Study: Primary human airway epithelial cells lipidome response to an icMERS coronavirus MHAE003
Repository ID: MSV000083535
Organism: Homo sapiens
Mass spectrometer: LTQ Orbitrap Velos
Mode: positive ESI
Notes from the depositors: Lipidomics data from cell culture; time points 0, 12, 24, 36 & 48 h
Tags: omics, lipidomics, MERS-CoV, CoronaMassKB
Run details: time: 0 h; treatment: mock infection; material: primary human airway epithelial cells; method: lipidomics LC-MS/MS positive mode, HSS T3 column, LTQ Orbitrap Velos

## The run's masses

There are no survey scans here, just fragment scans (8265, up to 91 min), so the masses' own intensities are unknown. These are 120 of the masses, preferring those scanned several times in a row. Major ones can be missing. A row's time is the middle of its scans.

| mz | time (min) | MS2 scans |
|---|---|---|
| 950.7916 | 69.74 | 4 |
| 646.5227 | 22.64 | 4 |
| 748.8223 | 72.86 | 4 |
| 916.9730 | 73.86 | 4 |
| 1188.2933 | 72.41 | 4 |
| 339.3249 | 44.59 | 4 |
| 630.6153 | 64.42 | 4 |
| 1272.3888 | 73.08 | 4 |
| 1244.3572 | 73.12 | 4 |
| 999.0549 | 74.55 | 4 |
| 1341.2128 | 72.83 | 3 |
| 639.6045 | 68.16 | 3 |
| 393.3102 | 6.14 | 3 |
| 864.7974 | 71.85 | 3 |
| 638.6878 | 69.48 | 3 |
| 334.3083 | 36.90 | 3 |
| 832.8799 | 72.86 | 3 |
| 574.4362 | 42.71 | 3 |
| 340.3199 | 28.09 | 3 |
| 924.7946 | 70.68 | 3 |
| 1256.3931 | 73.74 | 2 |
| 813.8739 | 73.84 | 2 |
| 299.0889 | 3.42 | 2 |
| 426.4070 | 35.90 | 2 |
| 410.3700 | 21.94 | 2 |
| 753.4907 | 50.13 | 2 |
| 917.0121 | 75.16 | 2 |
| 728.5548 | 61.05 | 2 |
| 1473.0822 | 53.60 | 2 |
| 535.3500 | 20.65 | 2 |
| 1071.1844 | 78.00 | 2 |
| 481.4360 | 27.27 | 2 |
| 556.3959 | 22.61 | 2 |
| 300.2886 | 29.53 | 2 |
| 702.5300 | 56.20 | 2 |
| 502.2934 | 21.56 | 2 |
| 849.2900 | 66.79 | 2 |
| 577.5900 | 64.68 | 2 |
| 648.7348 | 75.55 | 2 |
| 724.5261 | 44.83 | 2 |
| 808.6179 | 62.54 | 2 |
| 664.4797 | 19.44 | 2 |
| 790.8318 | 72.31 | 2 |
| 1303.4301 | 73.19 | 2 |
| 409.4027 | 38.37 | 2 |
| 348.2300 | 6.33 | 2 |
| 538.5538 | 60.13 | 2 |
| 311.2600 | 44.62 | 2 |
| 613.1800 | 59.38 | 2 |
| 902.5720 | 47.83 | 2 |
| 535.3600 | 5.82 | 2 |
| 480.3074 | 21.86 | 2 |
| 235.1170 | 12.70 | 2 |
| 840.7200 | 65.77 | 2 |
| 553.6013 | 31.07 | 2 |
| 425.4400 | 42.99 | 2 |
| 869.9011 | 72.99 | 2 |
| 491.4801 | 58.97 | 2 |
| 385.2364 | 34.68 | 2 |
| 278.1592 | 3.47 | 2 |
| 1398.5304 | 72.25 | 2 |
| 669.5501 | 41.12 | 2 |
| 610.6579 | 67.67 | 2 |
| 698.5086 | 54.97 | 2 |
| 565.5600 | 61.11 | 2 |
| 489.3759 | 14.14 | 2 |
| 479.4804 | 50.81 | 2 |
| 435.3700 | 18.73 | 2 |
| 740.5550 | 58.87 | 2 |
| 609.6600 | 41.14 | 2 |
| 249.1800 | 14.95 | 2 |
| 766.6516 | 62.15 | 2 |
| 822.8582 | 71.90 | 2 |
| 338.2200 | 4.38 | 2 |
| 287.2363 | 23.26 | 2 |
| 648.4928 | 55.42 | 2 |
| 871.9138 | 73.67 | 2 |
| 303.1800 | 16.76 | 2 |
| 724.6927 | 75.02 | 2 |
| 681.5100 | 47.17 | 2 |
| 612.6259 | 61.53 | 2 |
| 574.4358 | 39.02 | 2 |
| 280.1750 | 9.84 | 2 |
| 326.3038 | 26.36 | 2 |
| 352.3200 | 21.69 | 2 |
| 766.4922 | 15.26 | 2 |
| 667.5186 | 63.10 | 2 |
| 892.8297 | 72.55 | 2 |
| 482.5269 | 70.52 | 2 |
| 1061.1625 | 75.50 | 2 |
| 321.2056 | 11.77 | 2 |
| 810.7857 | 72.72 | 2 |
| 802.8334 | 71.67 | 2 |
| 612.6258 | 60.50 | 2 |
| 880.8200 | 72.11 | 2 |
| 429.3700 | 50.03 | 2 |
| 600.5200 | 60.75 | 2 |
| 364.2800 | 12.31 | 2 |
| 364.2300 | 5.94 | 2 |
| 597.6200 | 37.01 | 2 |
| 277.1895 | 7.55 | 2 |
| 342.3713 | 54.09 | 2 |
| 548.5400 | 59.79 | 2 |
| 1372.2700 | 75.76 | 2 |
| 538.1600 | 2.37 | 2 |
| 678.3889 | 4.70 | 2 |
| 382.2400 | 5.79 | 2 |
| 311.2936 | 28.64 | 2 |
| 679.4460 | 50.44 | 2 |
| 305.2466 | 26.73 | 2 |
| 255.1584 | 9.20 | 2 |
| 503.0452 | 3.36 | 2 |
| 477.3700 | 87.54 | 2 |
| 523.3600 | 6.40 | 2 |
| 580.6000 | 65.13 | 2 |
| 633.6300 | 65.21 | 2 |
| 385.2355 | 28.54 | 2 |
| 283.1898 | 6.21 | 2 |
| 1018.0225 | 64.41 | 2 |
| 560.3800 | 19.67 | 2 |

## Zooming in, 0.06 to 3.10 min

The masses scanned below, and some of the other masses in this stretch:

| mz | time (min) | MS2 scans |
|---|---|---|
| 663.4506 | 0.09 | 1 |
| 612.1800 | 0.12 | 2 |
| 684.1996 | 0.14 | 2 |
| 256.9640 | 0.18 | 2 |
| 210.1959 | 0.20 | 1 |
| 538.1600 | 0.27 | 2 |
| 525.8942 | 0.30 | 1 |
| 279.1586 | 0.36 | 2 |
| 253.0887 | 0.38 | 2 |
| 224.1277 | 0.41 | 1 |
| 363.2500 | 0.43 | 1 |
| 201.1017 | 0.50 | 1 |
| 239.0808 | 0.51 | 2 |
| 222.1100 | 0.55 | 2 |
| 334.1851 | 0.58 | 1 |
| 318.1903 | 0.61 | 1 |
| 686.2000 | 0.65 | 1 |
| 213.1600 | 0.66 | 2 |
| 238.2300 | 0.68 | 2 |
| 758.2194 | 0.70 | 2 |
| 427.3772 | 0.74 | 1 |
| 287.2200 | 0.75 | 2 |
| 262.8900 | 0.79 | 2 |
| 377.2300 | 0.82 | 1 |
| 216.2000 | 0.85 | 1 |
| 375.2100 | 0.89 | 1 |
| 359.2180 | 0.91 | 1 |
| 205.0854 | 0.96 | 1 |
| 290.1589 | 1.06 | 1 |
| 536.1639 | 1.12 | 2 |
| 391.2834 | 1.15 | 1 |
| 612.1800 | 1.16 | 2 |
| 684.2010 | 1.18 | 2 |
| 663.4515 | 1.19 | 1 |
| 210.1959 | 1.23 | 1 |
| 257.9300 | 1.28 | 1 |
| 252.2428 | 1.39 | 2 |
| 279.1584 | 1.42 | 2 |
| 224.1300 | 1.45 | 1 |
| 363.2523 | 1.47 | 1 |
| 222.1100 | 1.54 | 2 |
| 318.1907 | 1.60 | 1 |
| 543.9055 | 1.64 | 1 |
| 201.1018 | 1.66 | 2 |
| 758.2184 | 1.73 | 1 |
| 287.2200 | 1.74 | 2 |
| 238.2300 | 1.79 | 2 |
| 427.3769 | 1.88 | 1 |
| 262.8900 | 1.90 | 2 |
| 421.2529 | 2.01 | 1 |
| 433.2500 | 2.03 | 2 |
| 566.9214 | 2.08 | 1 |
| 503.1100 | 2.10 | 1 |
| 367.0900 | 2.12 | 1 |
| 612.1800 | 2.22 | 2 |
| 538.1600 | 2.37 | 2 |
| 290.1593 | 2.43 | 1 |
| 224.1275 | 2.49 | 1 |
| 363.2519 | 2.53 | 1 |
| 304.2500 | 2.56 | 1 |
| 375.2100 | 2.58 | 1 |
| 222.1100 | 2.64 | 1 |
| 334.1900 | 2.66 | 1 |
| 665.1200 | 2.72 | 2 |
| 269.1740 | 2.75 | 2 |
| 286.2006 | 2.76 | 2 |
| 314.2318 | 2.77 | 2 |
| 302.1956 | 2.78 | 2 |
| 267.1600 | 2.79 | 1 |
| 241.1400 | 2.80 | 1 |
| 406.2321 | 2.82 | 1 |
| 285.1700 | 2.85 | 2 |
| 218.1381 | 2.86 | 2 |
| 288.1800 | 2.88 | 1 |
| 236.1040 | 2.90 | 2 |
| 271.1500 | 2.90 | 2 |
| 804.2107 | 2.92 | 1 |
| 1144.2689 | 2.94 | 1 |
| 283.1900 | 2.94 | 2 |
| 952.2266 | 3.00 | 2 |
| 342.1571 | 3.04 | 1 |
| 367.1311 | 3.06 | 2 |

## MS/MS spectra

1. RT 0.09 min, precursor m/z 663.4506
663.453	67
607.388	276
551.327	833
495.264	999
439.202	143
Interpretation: [M+H]+ of C42H63O4P, probably Tris(2,4-di-tert-butylphenyl)phosphate, CC(C)(C)c1ccc(OP(=O)(Oc2ccc(C(C)(C)C)cc2C(C)(C)C)Oc2ccc(C(C)(C)C)cc2C(C)(C)C)c(C(C)(C)C)c1. Class: Organic phosphoric acids and derivatives.
Ranked candidates for C42H63O4P [M+H]+: Tris(2,4-di-tert-butylphenyl)phosphate, CC(C)(C)c1ccc(OP(=O)(Oc2ccc(C(C)(C)C)cc2C(C)(C)C)Oc2ccc(C(C)(C)C)cc2C(C)(C)C)c(C(C)(C)C)c1 0.80 | tris(3,5-ditert-butylphenyl) phosphate, CC(C)(C)c1cc(OP(=O)(Oc2cc(C(C)(C)C)cc(C(C)(C)C)c2)Oc2cc(C(C)(C)C)cc(C(C)(C)C)c2)cc(C(C)(C)C)c1 0.04 | not listed 0.16
Annotated peaks: m/z 663.453 C42H64O4P+ precursor | m/z 607.388 C38H56O4P+ loss of C4H8 | m/z 551.327 C34H48O4P+ | m/z 495.264 C30H40O4P+ | m/z 439.202 C26H32O4P+

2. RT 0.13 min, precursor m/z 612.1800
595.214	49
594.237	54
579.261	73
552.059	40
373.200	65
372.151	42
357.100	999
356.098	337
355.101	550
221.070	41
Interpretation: Reads as siloxane background ion. A better scan would help confirm this.

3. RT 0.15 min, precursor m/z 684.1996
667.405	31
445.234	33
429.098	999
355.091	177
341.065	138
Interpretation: Reads as siloxane background ion. A better scan would help confirm this.

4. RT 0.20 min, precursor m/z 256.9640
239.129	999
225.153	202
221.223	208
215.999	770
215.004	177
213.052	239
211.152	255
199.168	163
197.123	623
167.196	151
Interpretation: Reads as inorganic or metal-containing ion. A better scan would help confirm this.

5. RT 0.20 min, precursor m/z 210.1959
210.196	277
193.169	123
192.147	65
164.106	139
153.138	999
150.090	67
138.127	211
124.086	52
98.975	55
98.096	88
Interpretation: C12H24N3+; most likely C12H23N3 as [M+H]+. No structure assigned. A better scan would help confirm this.
Annotated peaks: m/z 210.196 C12H24N3+ precursor | m/z 193.169 C12H21N2+ loss of NH3 | m/z 153.138 C9H17N2+ loss of C3H7N | m/z 138.127 C9H16N+ loss of C3H8N2 | m/z 124.086 C6H10N3+ loss of C6H14 | m/z 98.096 C6H12N+

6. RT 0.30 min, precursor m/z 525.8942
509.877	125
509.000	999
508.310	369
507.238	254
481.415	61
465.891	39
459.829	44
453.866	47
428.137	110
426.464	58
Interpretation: Reads as inorganic or metal-containing ion. A better scan would help confirm this.

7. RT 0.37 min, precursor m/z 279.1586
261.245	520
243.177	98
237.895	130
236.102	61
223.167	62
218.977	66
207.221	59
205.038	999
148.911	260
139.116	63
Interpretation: Best ion formula, uncertain: C16H23O4+. A better scan would help confirm this. Some main peaks are unassigned, so the spectrum may be mixed.

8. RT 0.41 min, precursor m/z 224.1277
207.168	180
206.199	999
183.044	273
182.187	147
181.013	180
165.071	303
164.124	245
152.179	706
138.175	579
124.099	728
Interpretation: Best ion formula, uncertain: C12H18NO3+. A better scan would help confirm this. Some main peaks are unassigned, so the spectrum may be mixed.

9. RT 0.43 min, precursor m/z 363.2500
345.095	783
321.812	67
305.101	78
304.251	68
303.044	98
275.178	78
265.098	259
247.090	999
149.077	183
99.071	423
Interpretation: Best ion formula, uncertain: C20H36NaO4+. A better scan would help confirm this. Some main peaks are unassigned, so the spectrum may be mixed.

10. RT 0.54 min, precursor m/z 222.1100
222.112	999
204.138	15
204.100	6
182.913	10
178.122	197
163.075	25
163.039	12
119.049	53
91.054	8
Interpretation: C12H16NO3+; most likely C12H15NO3 as [M+H]+. No structure assigned.
Annotated peaks: m/z 222.112 C12H16NO3+ precursor | m/z 178.122 C11H16NO+ loss of CO2 | m/z 163.075 C10H11O2+ loss of C2H5NO | m/z 163.039 C9H7O3+ loss of C3H9N | m/z 119.049 C8H7O+ | m/z 91.054 C7H7+

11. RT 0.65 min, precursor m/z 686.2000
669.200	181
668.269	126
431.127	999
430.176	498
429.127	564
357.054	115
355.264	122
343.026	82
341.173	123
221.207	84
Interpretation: Reads as siloxane background ion. A better scan would help confirm this.

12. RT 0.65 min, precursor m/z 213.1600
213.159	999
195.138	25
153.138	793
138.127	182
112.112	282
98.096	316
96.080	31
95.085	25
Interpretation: C11H21N2O2+; most likely C11H20N2O2 as [M+H]+. No structure assigned.
Annotated peaks: m/z 213.159 C11H21N2O2+ precursor | m/z 153.138 C9H17N2+ loss of C2H4O2 | m/z 138.127 C9H16N+ loss of C2H5NO2 | m/z 112.112 C7H14N+ | m/z 98.096 C6H12N+

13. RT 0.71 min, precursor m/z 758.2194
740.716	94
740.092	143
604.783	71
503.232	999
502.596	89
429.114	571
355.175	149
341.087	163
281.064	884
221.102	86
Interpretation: Reads as siloxane background ion. A better scan would help confirm this.

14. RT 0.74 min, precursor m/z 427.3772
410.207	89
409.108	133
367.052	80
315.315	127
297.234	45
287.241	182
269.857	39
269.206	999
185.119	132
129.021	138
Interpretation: Best ion formula, uncertain: C26H51O4+. A better scan would help confirm this. Some main peaks are unassigned, so the spectrum may be mixed.

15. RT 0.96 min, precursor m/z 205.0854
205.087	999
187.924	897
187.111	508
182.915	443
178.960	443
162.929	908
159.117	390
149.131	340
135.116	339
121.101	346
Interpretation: Best ion formula, uncertain: C12H13O3+. Another ion of the same compound would help confirm this.

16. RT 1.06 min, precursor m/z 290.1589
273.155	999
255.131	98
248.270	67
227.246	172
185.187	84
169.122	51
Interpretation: Composition C13H24NO6+; not identified further. A better scan would help confirm this.
Annotated peaks: m/z 169.122 C10H17O2+

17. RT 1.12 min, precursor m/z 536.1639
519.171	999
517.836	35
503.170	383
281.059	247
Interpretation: Reads as siloxane background ion. A better scan would help confirm this.

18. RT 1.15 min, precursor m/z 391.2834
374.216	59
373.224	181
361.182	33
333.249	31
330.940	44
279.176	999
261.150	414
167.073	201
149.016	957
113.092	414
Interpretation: Best ion formula, uncertain: C24H39O4+. A better scan would help confirm this. Some main peaks are unassigned, so the spectrum may be mixed.

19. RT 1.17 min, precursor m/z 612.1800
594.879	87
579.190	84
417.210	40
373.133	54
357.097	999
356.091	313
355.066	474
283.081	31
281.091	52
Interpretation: Reads as siloxane background ion. A better scan would help confirm this.

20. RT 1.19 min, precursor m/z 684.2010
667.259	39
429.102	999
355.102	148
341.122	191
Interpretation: Reads as siloxane background ion. A better scan would help confirm this.

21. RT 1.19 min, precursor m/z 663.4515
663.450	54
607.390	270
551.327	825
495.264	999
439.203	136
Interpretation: [M+H]+ of C42H63O4P, probably Tris(2,4-di-tert-butylphenyl)phosphate, CC(C)(C)c1ccc(OP(=O)(Oc2ccc(C(C)(C)C)cc2C(C)(C)C)Oc2ccc(C(C)(C)C)cc2C(C)(C)C)c(C(C)(C)C)c1. Class: Organic phosphoric acids and derivatives.
Ranked candidates for C42H63O4P [M+H]+: Tris(2,4-di-tert-butylphenyl)phosphate, CC(C)(C)c1ccc(OP(=O)(Oc2ccc(C(C)(C)C)cc2C(C)(C)C)Oc2ccc(C(C)(C)C)cc2C(C)(C)C)c(C(C)(C)C)c1 0.80 | tris(3,5-ditert-butylphenyl) phosphate, CC(C)(C)c1cc(OP(=O)(Oc2cc(C(C)(C)C)cc(C(C)(C)C)c2)Oc2cc(C(C)(C)C)cc(C(C)(C)C)c2)cc(C(C)(C)C)c1 0.04 | not listed 0.16
Annotated peaks: m/z 663.450 C42H64O4P+ precursor | m/z 607.390 C38H56O4P+ loss of C4H8 | m/z 551.327 C34H48O4P+ | m/z 495.264 C30H40O4P+ | m/z 439.203 C26H32O4P+

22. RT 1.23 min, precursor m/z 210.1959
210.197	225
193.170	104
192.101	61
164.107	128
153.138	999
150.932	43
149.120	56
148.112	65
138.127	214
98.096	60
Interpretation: C12H24N3+; most likely C12H23N3 as [M+H]+. No structure assigned.
Annotated peaks: m/z 210.197 C12H24N3+ precursor | m/z 193.170 C12H21N2+ loss of NH3 | m/z 153.138 C9H17N2+ loss of C3H7N | m/z 138.127 C9H16N+ loss of C3H8N2 | m/z 98.096 C6H12N+

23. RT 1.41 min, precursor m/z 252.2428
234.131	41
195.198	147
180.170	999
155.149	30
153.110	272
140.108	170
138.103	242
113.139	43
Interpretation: Best ion formula, uncertain: C15H30N3+. A better scan would help confirm this. Some main peaks are unassigned, so the spectrum may be mixed.

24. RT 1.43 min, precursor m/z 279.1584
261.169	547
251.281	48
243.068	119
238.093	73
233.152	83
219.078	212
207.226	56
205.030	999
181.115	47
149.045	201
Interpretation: Composition C16H23O4+; not identified further. A better scan would help confirm this. Some main peaks are unassigned, so the spectrum may be mixed.

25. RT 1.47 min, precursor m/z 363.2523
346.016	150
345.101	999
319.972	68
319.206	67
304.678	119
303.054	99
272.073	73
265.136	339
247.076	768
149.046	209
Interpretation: Best ion formula, uncertain: C22H35O4+. A better scan would help confirm this. Some main peaks are unassigned, so the spectrum may be mixed.

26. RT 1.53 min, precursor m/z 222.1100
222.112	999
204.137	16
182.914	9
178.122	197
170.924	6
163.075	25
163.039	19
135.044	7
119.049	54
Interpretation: C12H16NO3+; most likely C12H15NO3 as [M+H]+. No structure assigned.
Annotated peaks: m/z 222.112 C12H16NO3+ precursor | m/z 178.122 C11H16NO+ loss of CO2 | m/z 163.075 C10H11O2+ loss of C2H5NO | m/z 163.039 C9H7O3+ loss of C3H9N | m/z 119.049 C8H7O+

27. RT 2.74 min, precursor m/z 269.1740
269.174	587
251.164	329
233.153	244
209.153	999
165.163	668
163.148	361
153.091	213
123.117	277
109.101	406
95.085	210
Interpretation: Composition C15H25O4+; not identified further.
Annotated peaks: m/z 269.174 C15H25O4+ precursor | m/z 251.164 C15H23O3+ loss of H2O | m/z 233.153 C15H21O2+ loss of 2 H2O | m/z 209.153 C13H21O2+ loss of C2H4O2 | m/z 165.163 C12H21+ | m/z 163.148 C12H19+ | m/z 153.091 C9H13O2+ | m/z 123.117 C9H15+ | m/z 109.101 C8H13+ | m/z 95.085 C7H11+

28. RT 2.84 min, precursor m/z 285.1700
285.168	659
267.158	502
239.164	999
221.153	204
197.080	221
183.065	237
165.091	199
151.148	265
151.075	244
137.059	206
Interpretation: C15H25O5+; most likely C15H24O5 as [M+H]+. No structure assigned.
Annotated peaks: m/z 285.168 C15H25O5+ precursor | m/z 267.158 C15H23O4+ loss of H2O | m/z 239.164 C14H23O3+ loss of CH2O2 | m/z 221.153 C14H21O2+ loss of CH2O2 + H2O | m/z 197.080 C10H13O4+ loss of C5H12O | m/z 183.065 C9H11O4+ | m/z 165.091 C10H13O2+ | m/z 151.148 C11H19+ | m/z 151.075 C9H11O2+ | m/z 137.059 C8H9O2+

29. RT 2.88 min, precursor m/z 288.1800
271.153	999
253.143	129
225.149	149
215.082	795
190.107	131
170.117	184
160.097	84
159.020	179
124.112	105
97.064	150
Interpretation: Composition C14H26NO5+; not identified further.
Annotated peaks: m/z 271.153 C14H23O5+ loss of NH3 | m/z 253.143 C14H21O4+ loss of H2O + NH3 | m/z 225.149 C13H21O3+ loss of CH5NO2 | m/z 190.107 C8H16NO4+ loss of C6H10O | m/z 170.117 C9H16NO2+ | m/z 160.097 C7H14NO3+ | m/z 124.112 C8H14N+ | m/z 97.064 C6H9O+

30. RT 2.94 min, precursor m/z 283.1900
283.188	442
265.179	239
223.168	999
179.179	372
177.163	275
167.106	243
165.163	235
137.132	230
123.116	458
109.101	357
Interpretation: C16H27O4+; most likely C16H26O4 as [M+H]+. No structure assigned.
Annotated peaks: m/z 283.188 C16H27O4+ precursor | m/z 265.179 C16H25O3+ loss of H2O | m/z 223.168 C14H23O2+ loss of C2H4O2 | m/z 179.179 C13H23+ | m/z 177.163 C13H21+ | m/z 167.106 C10H15O2+ | m/z 165.163 C12H21+ | m/z 137.132 C10H17+ | m/z 123.116 C9H15+ | m/z 109.101 C8H13+

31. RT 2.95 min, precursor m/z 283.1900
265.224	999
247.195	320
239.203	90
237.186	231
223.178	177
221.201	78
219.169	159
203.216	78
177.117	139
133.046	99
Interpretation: Composition C16H27O4+; not identified further. A better scan would help confirm this. Some main peaks are unassigned, so the spectrum may be mixed.

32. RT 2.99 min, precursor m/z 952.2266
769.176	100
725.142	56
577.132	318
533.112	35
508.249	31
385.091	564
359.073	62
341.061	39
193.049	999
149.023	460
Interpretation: C48H42NO20+; most likely C48H38O20 as [M+NH4]+. No structure assigned.
Ranked candidates for C48H38O20 [M+NH4]+: O=C(O)c1ccc(C(=O)OCCOC(=O)c2ccc(C(=O)OCCOC(=O)c3ccc(C(=O)OCCOC(=O)c4ccc(C(=O)OCCOC(=O)c5ccc(C(=O)O)cc5)cc4)cc3)cc2)cc1 (in silico) 0.14 | O=C(O)c1ccccc1C(=O)OCCOC(=O)c1ccccc1C(=O)OCCOC(=O)c1ccccc1C(=O)OCCOC(=O)c1ccccc1C(=O)OCCOC(=O)c1ccccc1C(=O)O (in silico) 0.05 | not listed 0.81
Annotated peaks: m/z 769.176 C40H33O16+ | m/z 725.142 C45H25O10+ | m/z 577.132 C30H25O12+ | m/z 385.091 C20H17O8+ | m/z 359.073 C18H15O8+ | m/z 193.049 C10H9O4+ | m/z 149.023 C8H5O3+

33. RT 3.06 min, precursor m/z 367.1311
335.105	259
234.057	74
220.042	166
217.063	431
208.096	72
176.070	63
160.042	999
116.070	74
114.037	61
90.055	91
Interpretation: [M+H]+ of C17H22N2O5S, probably COC(=O)C(NC(=O)Cc1ccccc1)C1NC(C(=O)O)C(C)(C)S1. Class: Carboxylic acids and derivatives.
Ranked candidates for C17H22N2O5S [M+H]+: COC(=O)C(NC(=O)Cc1ccccc1)C1NC(C(=O)O)C(C)(C)S1 0.72 | not listed 0.28
Annotated peaks: m/z 335.105 C16H19N2O4S+ loss of CH4O | m/z 234.057 C12H12NO2S+ | m/z 220.042 C11H10NO2S+ | m/z 208.096 C11H14NO3+ | m/z 176.070 C10H10NO2+ | m/z 160.042 C6H10NO2S+ | m/z 116.070 C5H10NO2+ | m/z 114.037 C5H8NS+ | m/z 90.055 C3H8NO2+

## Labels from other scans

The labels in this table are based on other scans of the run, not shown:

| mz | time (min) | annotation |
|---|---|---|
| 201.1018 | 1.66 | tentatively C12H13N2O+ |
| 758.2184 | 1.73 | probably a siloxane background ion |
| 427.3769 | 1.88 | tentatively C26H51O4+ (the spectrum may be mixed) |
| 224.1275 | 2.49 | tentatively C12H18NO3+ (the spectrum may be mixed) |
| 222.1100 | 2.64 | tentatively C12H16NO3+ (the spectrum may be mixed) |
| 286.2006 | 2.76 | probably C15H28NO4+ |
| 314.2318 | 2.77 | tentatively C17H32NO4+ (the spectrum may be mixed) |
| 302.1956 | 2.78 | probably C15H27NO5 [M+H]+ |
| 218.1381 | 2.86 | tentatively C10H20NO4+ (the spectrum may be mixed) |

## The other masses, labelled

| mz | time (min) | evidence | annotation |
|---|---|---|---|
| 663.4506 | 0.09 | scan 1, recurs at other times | likely Tris(2,4-di-tert-butylphenyl)phosphate, C42H63O4P [M+H]+, usually a lab contaminant (perhaps background, or a peak's tail) |
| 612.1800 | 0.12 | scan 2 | probably a siloxane background ion |
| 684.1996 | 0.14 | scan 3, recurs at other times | probably a siloxane background ion (perhaps background, or a peak's tail) |
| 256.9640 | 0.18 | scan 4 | probably an inorganic or metal-containing ion |
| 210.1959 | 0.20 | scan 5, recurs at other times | probably C12H23N3 [M+H]+ (perhaps background, or a peak's tail) |
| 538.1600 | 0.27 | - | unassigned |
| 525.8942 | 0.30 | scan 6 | probably an inorganic or metal-containing ion |
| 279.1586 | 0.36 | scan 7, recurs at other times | tentatively C16H23O4+ (the spectrum may be mixed) (perhaps background, or a peak's tail) |
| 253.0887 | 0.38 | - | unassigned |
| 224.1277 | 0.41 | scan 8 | tentatively C12H18NO3+ (the spectrum may be mixed) |
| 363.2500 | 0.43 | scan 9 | tentatively C20H36NaO4+ (the spectrum may be mixed) |
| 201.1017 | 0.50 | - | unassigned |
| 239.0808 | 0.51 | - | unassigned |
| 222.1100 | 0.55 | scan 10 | probably C12H15NO3 [M+H]+ |
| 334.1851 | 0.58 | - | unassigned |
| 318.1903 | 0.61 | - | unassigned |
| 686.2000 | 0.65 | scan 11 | probably a siloxane background ion |
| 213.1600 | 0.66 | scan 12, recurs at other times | probably C11H20N2O2 [M+H]+ (perhaps background, or a peak's tail) |
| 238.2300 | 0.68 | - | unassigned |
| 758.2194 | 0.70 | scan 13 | probably a siloxane background ion |
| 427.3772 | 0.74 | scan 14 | tentatively C26H51O4+ (the spectrum may be mixed) |
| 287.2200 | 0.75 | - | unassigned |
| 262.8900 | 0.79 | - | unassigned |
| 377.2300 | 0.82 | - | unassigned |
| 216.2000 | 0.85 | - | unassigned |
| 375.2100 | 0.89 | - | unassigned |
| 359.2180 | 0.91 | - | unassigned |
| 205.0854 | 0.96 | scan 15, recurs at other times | tentatively C12H13O3+ (perhaps background, or a peak's tail) |
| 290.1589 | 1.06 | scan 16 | probably C13H24NO6+ |
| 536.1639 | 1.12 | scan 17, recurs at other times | probably a siloxane background ion (perhaps background, or a peak's tail) |
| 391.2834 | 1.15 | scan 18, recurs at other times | tentatively C24H39O4+ (the spectrum may be mixed) (perhaps background, or a peak's tail) |
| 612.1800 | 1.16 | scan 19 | probably a siloxane background ion |
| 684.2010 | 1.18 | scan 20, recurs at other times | probably a siloxane background ion (perhaps background, or a peak's tail) |
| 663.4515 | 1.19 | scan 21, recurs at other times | likely Tris(2,4-di-tert-butylphenyl)phosphate, C42H63O4P [M+H]+, usually a lab contaminant (perhaps background, or a peak's tail) |
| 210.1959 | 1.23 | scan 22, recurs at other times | probably C12H23N3 [M+H]+ (perhaps background, or a peak's tail) |
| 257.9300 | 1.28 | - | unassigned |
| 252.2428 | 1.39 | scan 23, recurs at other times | tentatively C15H30N3+ (the spectrum may be mixed) (perhaps background, or a peak's tail) |
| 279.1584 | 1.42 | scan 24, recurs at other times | probably C16H23O4+ (the spectrum may be mixed) (perhaps background, or a peak's tail) |
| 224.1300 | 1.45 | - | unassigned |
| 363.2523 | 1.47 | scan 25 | tentatively C22H35O4+ (the spectrum may be mixed) |
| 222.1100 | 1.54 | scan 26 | probably C12H15NO3 [M+H]+ |
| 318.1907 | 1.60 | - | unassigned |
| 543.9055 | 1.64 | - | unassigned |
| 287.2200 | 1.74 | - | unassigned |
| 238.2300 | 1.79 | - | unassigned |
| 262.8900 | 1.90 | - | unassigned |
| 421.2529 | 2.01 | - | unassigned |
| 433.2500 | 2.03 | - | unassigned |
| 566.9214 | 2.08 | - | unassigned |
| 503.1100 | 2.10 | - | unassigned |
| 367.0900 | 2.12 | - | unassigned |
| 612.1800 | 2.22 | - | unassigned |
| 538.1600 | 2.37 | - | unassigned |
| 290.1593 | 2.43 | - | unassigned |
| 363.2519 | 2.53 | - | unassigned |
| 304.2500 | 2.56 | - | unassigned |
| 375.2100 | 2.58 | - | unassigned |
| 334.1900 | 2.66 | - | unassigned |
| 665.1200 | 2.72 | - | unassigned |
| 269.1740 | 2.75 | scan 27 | C15H25O4+ |
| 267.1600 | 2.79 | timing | probably [M+H-H2O]+ of the molecule that gives 285.1700 (C15H24O5) |
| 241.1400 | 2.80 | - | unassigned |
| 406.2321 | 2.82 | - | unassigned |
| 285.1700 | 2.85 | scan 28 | probably C15H24O5 [M+H]+ |
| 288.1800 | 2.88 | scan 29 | C14H26NO5+ |
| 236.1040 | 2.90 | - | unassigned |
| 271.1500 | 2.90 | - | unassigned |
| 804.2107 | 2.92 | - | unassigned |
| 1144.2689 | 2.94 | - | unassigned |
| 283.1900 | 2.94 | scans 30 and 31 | probably C16H26O4 [M+H]+ |
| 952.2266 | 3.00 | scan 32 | probably C48H38O20 [M+NH4]+ |
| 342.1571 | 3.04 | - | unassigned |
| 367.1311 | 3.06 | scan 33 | likely COC(=O)C(NC(=O)Cc1ccccc1)C1NC(C(=O)O)C(C)(C)S1, C17H22N2O5S [M+H]+ |

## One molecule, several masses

- At 2.85 min, 2 masses probably come from one molecule, C15H24O5: 285.1700 [M+H]+ and 267.1600 [M+H-H2O]+.